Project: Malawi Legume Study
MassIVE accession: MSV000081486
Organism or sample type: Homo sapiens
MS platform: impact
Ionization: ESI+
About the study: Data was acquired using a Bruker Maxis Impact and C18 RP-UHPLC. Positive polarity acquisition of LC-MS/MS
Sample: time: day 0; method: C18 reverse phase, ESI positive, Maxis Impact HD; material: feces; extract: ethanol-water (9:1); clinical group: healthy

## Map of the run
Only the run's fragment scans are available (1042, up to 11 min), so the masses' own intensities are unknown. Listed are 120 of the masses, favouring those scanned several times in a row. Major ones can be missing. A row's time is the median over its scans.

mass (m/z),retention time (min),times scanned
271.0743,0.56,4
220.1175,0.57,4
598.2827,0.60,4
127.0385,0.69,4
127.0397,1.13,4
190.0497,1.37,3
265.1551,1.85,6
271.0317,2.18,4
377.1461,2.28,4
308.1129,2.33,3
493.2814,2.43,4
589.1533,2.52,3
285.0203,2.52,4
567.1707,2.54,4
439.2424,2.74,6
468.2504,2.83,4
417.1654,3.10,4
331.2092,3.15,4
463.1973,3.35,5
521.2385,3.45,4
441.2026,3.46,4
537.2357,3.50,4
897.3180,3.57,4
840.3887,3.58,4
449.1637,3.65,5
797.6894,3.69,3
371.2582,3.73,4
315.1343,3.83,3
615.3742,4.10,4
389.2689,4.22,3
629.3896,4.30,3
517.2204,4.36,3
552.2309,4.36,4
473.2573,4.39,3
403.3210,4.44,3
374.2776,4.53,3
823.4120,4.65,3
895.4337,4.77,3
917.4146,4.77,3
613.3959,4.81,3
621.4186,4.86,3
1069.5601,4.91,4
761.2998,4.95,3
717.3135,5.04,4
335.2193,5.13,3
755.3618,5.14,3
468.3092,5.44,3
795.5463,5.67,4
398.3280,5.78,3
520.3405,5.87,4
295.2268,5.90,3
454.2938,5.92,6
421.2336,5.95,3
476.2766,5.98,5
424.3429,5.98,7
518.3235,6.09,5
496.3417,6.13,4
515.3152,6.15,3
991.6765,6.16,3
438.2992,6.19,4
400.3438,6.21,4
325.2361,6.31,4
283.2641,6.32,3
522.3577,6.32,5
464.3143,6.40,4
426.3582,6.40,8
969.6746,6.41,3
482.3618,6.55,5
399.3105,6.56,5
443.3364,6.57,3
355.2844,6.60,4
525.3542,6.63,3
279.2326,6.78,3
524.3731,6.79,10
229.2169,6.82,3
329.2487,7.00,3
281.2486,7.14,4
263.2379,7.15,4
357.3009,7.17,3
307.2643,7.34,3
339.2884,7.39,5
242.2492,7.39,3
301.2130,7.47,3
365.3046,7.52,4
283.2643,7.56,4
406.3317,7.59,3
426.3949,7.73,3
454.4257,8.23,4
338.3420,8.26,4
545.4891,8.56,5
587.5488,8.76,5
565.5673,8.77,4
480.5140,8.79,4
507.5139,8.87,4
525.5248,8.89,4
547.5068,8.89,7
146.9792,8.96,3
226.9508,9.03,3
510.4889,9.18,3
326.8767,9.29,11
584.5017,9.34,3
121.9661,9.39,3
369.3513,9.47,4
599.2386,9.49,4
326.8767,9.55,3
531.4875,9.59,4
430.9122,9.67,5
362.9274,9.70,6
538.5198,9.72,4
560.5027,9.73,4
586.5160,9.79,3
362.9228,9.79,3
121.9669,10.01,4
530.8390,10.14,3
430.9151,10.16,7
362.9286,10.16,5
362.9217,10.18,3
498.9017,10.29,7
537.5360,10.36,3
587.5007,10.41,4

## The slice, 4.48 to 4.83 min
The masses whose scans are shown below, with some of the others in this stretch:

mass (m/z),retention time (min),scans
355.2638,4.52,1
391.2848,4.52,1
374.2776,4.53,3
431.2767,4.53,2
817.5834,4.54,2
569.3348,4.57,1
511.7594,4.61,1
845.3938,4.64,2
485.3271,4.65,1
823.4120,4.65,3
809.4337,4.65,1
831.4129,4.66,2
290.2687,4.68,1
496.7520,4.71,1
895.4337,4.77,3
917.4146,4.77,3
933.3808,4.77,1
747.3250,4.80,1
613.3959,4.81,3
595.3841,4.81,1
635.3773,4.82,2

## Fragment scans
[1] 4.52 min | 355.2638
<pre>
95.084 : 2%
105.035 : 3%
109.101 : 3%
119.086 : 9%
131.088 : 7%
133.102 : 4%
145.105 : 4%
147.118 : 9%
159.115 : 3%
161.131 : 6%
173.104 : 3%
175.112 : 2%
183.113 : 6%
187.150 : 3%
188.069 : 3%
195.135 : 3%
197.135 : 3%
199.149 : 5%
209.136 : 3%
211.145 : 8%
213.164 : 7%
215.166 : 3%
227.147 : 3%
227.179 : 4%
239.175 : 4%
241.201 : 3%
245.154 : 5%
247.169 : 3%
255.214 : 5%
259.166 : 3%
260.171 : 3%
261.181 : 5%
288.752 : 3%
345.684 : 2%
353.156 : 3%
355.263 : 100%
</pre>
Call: Tentative composition C24H35O2+. Possibly formed in the source.

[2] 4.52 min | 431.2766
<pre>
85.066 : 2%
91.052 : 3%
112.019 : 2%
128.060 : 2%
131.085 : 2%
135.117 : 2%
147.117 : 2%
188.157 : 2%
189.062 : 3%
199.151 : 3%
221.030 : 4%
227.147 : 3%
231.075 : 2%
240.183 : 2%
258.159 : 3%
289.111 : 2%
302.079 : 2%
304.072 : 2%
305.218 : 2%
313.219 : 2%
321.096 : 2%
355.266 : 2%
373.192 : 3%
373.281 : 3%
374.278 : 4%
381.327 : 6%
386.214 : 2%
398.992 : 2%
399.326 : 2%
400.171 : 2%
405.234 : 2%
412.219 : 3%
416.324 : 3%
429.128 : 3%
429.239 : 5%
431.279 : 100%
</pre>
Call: Ion formula C24H40NaO5+; adduct and structure open. This scan alone may not settle the call.

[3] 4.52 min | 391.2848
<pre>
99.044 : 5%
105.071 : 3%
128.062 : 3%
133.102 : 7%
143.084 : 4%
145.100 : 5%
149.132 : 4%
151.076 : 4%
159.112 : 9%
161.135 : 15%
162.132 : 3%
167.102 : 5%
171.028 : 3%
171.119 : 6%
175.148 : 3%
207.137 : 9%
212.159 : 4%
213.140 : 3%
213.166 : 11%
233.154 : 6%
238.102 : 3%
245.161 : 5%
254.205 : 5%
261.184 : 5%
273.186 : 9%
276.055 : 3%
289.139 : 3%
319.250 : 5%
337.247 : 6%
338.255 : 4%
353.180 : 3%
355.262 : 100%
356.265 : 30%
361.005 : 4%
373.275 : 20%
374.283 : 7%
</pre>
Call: [M+H-H2O]+ of C24H40O5; probably cholic acid, CC(CCC(=O)O)C1CCC2C3C(O)CC4CC(O)CCC4(C)C3CC(O)C12C or a near isomer. (p = 0.72). Likely class: Steroids and steroid derivatives.
Structure candidates, most likely first: cholic acid, CC(CCC(=O)O)C1CCC2C3C(O)CC4CC(O)CCC4(C)C3CC(O)C12C as [M+H-H2O]+ 0.17 | CC(CCC(=O)O)C1CCC2C3CCC4CC(O)CCC4(C)C34OC4CC12C as [M+H]+ 0.04 | 3beta-Hydroxy-11-oxo-5beta-cholan-24-oic Acid, CC(CCC(=O)O)C1CCC2C3CCC4CC(O)CCC4(C)C3C(=O)CC12C as [M+H]+ 0.04 | CC(CCC(=O)O)C1CCC2C3C(O)CC4CC(O)CCC4(C)C3C(O)CC12C as [M+H-H2O]+ 0.04 | 3alpha,12alpha,15alpha-Trihydroxy-5beta-cholan-24-oic Acid, CC(CCC(=O)O)C1CC(O)C2C3CCC4CC(O)CCC4(C)C3CC(O)C12C as [M+H-H2O]+ 0.04 | none of these 0.67
Peak assignments: 99.044 C5H7O2+ | 133.102 C10H13+ | 145.100 C11H13+ | 149.132 C11H17+ | 151.076 C9H11O2+ | 207.137 C13H19O2+ | 213.166 C16H21+ | 233.154 C15H21O2+ | 261.184 C17H25O2+ | 273.186 C18H25O2+ | 355.262 C24H35O2+ (2 H2O lost) | 373.275 C24H37O3+ (H2O lost)

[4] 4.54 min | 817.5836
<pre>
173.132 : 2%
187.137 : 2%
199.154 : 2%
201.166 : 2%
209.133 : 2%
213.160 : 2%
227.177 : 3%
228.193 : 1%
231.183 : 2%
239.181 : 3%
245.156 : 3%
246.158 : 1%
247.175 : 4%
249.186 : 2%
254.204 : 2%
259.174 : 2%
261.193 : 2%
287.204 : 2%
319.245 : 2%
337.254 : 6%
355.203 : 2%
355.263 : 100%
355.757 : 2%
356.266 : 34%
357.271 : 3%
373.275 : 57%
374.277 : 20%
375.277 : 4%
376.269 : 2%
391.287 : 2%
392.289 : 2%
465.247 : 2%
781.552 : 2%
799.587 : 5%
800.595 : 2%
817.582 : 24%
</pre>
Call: Comes out with scan 3, and the two masses fit one molecule, C24H40O5, as [M+H-H2O]+ there and [2M+H]+ here. So this ion is probably C48H81O10+.
Peak assignments: 337.254 C24H33O+ | 355.263 C24H35O2+ | 373.275 C24H37O3+ | 817.582 C48H81O10+ (precursor)

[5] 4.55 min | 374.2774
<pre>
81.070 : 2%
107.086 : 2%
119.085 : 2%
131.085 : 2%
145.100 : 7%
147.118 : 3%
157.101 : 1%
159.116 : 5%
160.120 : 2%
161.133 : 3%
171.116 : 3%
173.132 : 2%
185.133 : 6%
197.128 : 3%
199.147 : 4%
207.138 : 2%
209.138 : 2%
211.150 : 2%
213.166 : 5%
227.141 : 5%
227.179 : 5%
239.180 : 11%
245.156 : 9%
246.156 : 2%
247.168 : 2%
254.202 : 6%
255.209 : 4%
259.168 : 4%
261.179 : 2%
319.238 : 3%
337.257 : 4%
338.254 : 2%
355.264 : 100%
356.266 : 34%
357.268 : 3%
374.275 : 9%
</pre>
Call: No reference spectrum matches. Formula candidates: C22H36N3O2+, score 0.68. The first would be C22H35N3O2 as [M+H]+. Assuming C22H36N3O2+: fragments: 259.168 C17H23O2+, 245.156 C16H21O2+, 239.180 C18H23+, 227.179 C17H23+, 213.166 C16H21+, 185.133 C14H17+, 159.116 C12H15+, 145.100 C11H13+.

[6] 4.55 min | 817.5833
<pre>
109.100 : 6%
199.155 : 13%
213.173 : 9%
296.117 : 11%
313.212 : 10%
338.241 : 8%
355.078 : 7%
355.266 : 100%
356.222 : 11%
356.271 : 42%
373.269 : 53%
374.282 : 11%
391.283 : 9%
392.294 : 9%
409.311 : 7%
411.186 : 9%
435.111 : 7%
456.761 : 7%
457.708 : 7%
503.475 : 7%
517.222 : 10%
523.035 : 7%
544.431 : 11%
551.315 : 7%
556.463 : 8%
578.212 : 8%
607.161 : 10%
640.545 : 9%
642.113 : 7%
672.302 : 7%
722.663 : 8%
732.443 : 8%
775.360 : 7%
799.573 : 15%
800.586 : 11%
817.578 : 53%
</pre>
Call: Appears at about the same time as scan 3, and together they fit one molecule, C24H40O5, as [M+H-H2O]+ there and [2M+H]+ here. The ion is then C48H81O10+.
Peak assignments: 109.100 C8H13+ | 355.266 C24H35O2+ | 391.283 C24H39O4+ | 409.311 C28H41O2+ | 551.315 C30H47O9+ | 799.573 C48H79O9+ (H2O lost) | 817.578 C48H81O10+ (precursor)

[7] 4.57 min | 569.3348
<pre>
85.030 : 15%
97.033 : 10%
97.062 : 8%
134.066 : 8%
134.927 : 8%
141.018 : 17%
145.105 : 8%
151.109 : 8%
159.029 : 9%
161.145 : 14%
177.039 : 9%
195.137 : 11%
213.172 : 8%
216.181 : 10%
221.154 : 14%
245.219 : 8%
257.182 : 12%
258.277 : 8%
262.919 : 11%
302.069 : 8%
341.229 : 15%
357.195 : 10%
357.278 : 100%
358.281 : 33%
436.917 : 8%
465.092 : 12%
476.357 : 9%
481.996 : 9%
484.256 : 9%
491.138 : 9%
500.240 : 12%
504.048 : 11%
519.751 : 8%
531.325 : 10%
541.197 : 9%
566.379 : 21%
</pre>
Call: Tentative composition C30H49O10+. This scan alone may not settle the call. (p = 0.87).
Peak assignments: 141.018 C6H5O4+ | 159.029 C6H7O5+ | 177.039 C6H9O6+ | 195.137 C12H19O2+ | 221.154 C14H21O2+ | 341.229 C19H33O5+ | 357.195 C18H29O7+ | 357.278 C24H37O2+

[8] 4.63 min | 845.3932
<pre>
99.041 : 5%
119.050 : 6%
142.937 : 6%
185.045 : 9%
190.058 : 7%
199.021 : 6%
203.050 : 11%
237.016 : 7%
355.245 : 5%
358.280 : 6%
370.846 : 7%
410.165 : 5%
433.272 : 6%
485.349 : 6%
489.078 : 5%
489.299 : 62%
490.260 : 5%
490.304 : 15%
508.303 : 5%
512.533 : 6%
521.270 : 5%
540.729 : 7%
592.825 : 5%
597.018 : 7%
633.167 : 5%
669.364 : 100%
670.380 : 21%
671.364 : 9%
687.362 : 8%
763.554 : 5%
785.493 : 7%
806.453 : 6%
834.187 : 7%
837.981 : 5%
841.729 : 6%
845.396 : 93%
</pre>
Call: Tentative composition C42H62NaO16+. (p = 0.55).
Peak assignments: 99.041 C3H8NaO2+ | 119.050 C8H7O+ | 185.045 C8H9O5+ | 199.021 C6H8NaO6+ | 845.396 C42H62NaO16+ (precursor)

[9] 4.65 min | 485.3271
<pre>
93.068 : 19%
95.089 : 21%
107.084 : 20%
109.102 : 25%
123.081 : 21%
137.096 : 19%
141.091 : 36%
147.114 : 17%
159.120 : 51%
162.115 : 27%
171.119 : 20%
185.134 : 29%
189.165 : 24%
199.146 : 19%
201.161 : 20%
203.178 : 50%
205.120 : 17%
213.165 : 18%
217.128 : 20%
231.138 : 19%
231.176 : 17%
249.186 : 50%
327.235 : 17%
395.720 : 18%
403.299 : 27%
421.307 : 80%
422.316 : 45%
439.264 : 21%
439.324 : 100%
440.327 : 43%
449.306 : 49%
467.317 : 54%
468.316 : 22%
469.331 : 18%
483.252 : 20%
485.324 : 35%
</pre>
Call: Ion formula C30H45O5+; adduct and structure open. (p = 0.99).
Peak assignments: 107.084 C8H11+ | 109.102 C8H13+ | 123.081 C8H11O+ | 137.096 C9H13O+ | 141.091 C8H13O2+ | 185.134 C14H17+ | 189.165 C14H21+ | 203.178 C15H23+ | 213.165 C16H21+ | 231.138 C15H19O2+ | 231.176 C16H23O+ | 249.186 C16H25O2+ | 403.299 C29H39O+ | 421.307 C29H41O2+ (CH2O2 + H2O lost) | 439.324 C29H43O3+ (CH2O2 lost) | 449.306 C30H41O3+ (2 H2O lost) | 467.317 C30H43O4+ (H2O lost) | 485.324 C30H45O5+ (precursor)

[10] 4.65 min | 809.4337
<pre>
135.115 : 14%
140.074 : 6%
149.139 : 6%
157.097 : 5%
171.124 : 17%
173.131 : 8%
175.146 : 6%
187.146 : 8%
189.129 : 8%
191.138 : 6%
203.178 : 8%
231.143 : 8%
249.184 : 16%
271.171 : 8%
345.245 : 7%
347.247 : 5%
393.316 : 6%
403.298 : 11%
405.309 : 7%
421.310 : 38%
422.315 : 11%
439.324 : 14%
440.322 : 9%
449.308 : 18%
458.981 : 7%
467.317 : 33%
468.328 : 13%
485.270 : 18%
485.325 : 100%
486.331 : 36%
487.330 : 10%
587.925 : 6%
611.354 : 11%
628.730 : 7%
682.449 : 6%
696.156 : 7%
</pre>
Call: C42H65O15+; most likely C42H64O15 as [M+H]+. No structure assigned. (p = 0.82).
Peak assignments: 135.115 C10H15+ | 173.131 C13H17+ | 187.146 C14H19+ | 189.129 C13H17O+ | 203.178 C15H23+ | 249.184 C16H25O2+ | 271.171 C18H23O2+ | 345.245 C22H33O3+ | 393.316 C28H41O+ | 403.298 C29H39O+ | 421.310 C29H41O2+ | 485.270 C25H41O9+ | 485.325 C30H45O5+ | 611.354 C36H51O8+

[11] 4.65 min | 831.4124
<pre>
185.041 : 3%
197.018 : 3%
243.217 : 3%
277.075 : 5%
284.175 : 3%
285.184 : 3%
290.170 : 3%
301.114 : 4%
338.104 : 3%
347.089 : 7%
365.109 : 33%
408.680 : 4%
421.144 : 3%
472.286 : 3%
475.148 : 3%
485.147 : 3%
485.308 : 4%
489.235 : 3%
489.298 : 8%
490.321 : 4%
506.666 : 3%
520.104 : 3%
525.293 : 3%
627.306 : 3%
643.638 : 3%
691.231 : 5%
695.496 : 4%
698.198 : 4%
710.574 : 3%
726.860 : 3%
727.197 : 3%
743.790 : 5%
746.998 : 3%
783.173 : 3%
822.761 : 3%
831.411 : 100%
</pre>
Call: Comes out with scan 10, and the two masses fit one molecule, C42H64O15, as [M+H]+ there and [M+Na]+ here. So this ion is probably C42H64NaO15+.
Peak assignments: 185.041 C6H10NaO5+ | 277.075 C7H17O11+ | 301.114 C10H21O10+ | 475.148 C20H27O13+ | 627.306 C31H47O13+ | 831.411 C42H64NaO15+ (precursor)

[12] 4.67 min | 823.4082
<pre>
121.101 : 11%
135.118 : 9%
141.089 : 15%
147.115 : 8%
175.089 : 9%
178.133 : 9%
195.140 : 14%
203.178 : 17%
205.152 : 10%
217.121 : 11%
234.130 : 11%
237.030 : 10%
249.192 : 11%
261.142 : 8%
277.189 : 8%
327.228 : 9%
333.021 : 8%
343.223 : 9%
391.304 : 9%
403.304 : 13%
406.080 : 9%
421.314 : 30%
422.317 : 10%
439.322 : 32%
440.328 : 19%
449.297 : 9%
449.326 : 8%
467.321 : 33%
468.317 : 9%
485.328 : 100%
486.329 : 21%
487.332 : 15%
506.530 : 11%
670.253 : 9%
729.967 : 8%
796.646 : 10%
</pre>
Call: Tentative composition C42H63O16+. (p = 0.73).
Peak assignments: 121.101 C9H13+ | 135.118 C10H15+ | 141.089 C8H13O2+ | 195.140 C12H19O2+ | 203.178 C15H23+ | 217.121 C14H17O2+ | 327.228 C22H31O2+ | 391.304 C21H43O6+ | 403.304 C22H43O6+ | 449.326 C27H45O5+ | 467.321 C23H47O9+

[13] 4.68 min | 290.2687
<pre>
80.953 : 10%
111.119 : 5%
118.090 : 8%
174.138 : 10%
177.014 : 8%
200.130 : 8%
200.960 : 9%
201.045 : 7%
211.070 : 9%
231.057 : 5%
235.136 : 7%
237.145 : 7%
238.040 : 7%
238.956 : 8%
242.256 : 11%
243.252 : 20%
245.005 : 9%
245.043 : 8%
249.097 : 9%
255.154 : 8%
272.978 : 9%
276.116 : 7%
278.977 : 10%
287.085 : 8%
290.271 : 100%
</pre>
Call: Tentative composition C16H36NO3+. This scan alone may not settle the call.

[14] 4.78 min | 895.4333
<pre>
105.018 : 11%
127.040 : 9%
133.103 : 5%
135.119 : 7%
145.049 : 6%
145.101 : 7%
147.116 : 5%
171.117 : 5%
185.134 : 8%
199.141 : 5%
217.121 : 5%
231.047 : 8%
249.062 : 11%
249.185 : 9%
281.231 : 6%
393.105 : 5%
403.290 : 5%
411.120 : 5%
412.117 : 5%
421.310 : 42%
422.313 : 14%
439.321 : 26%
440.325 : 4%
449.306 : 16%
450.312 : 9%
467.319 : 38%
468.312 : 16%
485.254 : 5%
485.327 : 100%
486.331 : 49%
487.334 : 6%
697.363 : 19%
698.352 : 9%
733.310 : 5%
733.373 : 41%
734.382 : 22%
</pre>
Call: Tentative composition C45H67O18+. (p = 0.53).
Peak assignments: 105.018 C3H5O4+ | 127.040 C6H7O3+ | 145.049 C6H9O4+ | 145.101 C11H13+ | 147.116 C11H15+ | 171.117 C13H15+ | 185.134 C14H17+ | 217.121 C14H17O2+ | 249.062 C9H13O8+ | 249.185 C16H25O2+ | 393.105 C15H21O12+ | 421.310 C29H41O2+ | 439.321 C29H43O3+ | 733.310 C37H49O15+ | 733.373 C39H57O13+

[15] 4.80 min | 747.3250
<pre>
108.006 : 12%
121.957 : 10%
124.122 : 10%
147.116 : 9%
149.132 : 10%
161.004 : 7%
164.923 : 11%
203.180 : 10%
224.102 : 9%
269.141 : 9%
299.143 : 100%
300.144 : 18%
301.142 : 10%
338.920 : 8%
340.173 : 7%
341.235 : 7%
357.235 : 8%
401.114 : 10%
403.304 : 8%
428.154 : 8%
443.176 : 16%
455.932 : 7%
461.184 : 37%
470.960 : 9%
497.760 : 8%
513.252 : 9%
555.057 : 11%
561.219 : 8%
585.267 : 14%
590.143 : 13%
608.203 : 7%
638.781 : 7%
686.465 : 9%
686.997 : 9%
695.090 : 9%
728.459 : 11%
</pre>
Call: Tentative composition C39H47N4O11+. This scan alone may not settle the call. (p = 0.72).
Structure candidates for C39H46N4O11 [M+H]+, most likely first: C=CC1=C(C)C(=Cc2[nH]c(Cc3[nH]c(C=C4NC(=O)C(C)=C4C=C)c(C)c3CCC(=O)OCC3OC(O)C(O)C(O)C3O)c(CCC(=O)O)c2C)NC1=O 0.25 | C=CC1=C(C)C(=Cc2[nH]c(Cc3[nH]c(C=C4NC(=O)C(C)=C4C=C)c(C)c3CCC(=O)O)c(CCC(=O)OC3OC(CO)C(O)C(O)C3O)c2C)NC1=O 0.13 | none of these 0.62
Peak assignments: 147.116 C11H15+ | 149.132 C11H17+ | 203.180 C15H23+ | 224.102 C10H14N3O3+ | 428.154 C19H26NO10+ | 443.176 C18H27N4O9+ | 590.143 C29H24N3O11+

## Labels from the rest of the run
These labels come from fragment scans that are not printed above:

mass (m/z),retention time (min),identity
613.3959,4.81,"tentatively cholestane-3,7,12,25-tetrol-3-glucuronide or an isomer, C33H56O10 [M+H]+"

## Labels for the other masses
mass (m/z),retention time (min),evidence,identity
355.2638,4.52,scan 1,tentatively C24H35O2+
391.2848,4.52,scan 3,"likely cholic acid or an isomer, C24H40O5 [M+H-H2O]+"
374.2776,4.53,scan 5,unlabelled
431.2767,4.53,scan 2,probably C24H40NaO5+
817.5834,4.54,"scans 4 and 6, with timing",probably [2M+H]+ of the molecule that gives 391.2848 (likely cholic acid or an isomer)
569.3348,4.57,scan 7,tentatively C30H49O10+
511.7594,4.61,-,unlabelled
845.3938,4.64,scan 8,tentatively C42H62NaO16+
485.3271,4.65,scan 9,C30H45O5+
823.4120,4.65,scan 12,tentatively C42H63O16+
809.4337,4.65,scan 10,probably C42H64O15 [M+H]+
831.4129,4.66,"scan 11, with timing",probably [M+Na]+ of the molecule that gives 809.4337 (C42H64O15)
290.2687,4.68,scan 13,tentatively C16H36NO3+
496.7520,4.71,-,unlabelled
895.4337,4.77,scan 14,tentatively C45H67O18+
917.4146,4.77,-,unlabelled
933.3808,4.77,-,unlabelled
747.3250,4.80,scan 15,tentatively C39H47N4O11+
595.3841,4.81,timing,"probably [M+H-H2O]+ of the molecule that gives 613.3959 (tentatively cholestane-3,7,12,25-tetrol-3-glucuronide or an isomer)"
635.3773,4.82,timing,"probably [M+Na]+ of the molecule that gives 613.3959 (tentatively cholestane-3,7,12,25-tetrol-3-glucuronide or an isomer)"

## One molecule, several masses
- At 4.52 min, 2 masses probably come from one molecule, likely cholic acid or an isomer (C24H40O5): 391.2848 [M+H-H2O]+ and 817.5834 [2M+H]+.
- At 4.65 min, 2 masses probably come from one molecule, C42H64O15: 809.4337 [M+H]+ and 831.4129 [M+Na]+.
- At 4.81 min, 3 masses probably come from one molecule, tentatively cholestane-3,7,12,25-tetrol-3-glucuronide or an isomer (C33H56O10): 613.3959 [M+H]+, 635.3773 [M+Na]+ and 595.3841 [M+H-H2O]+.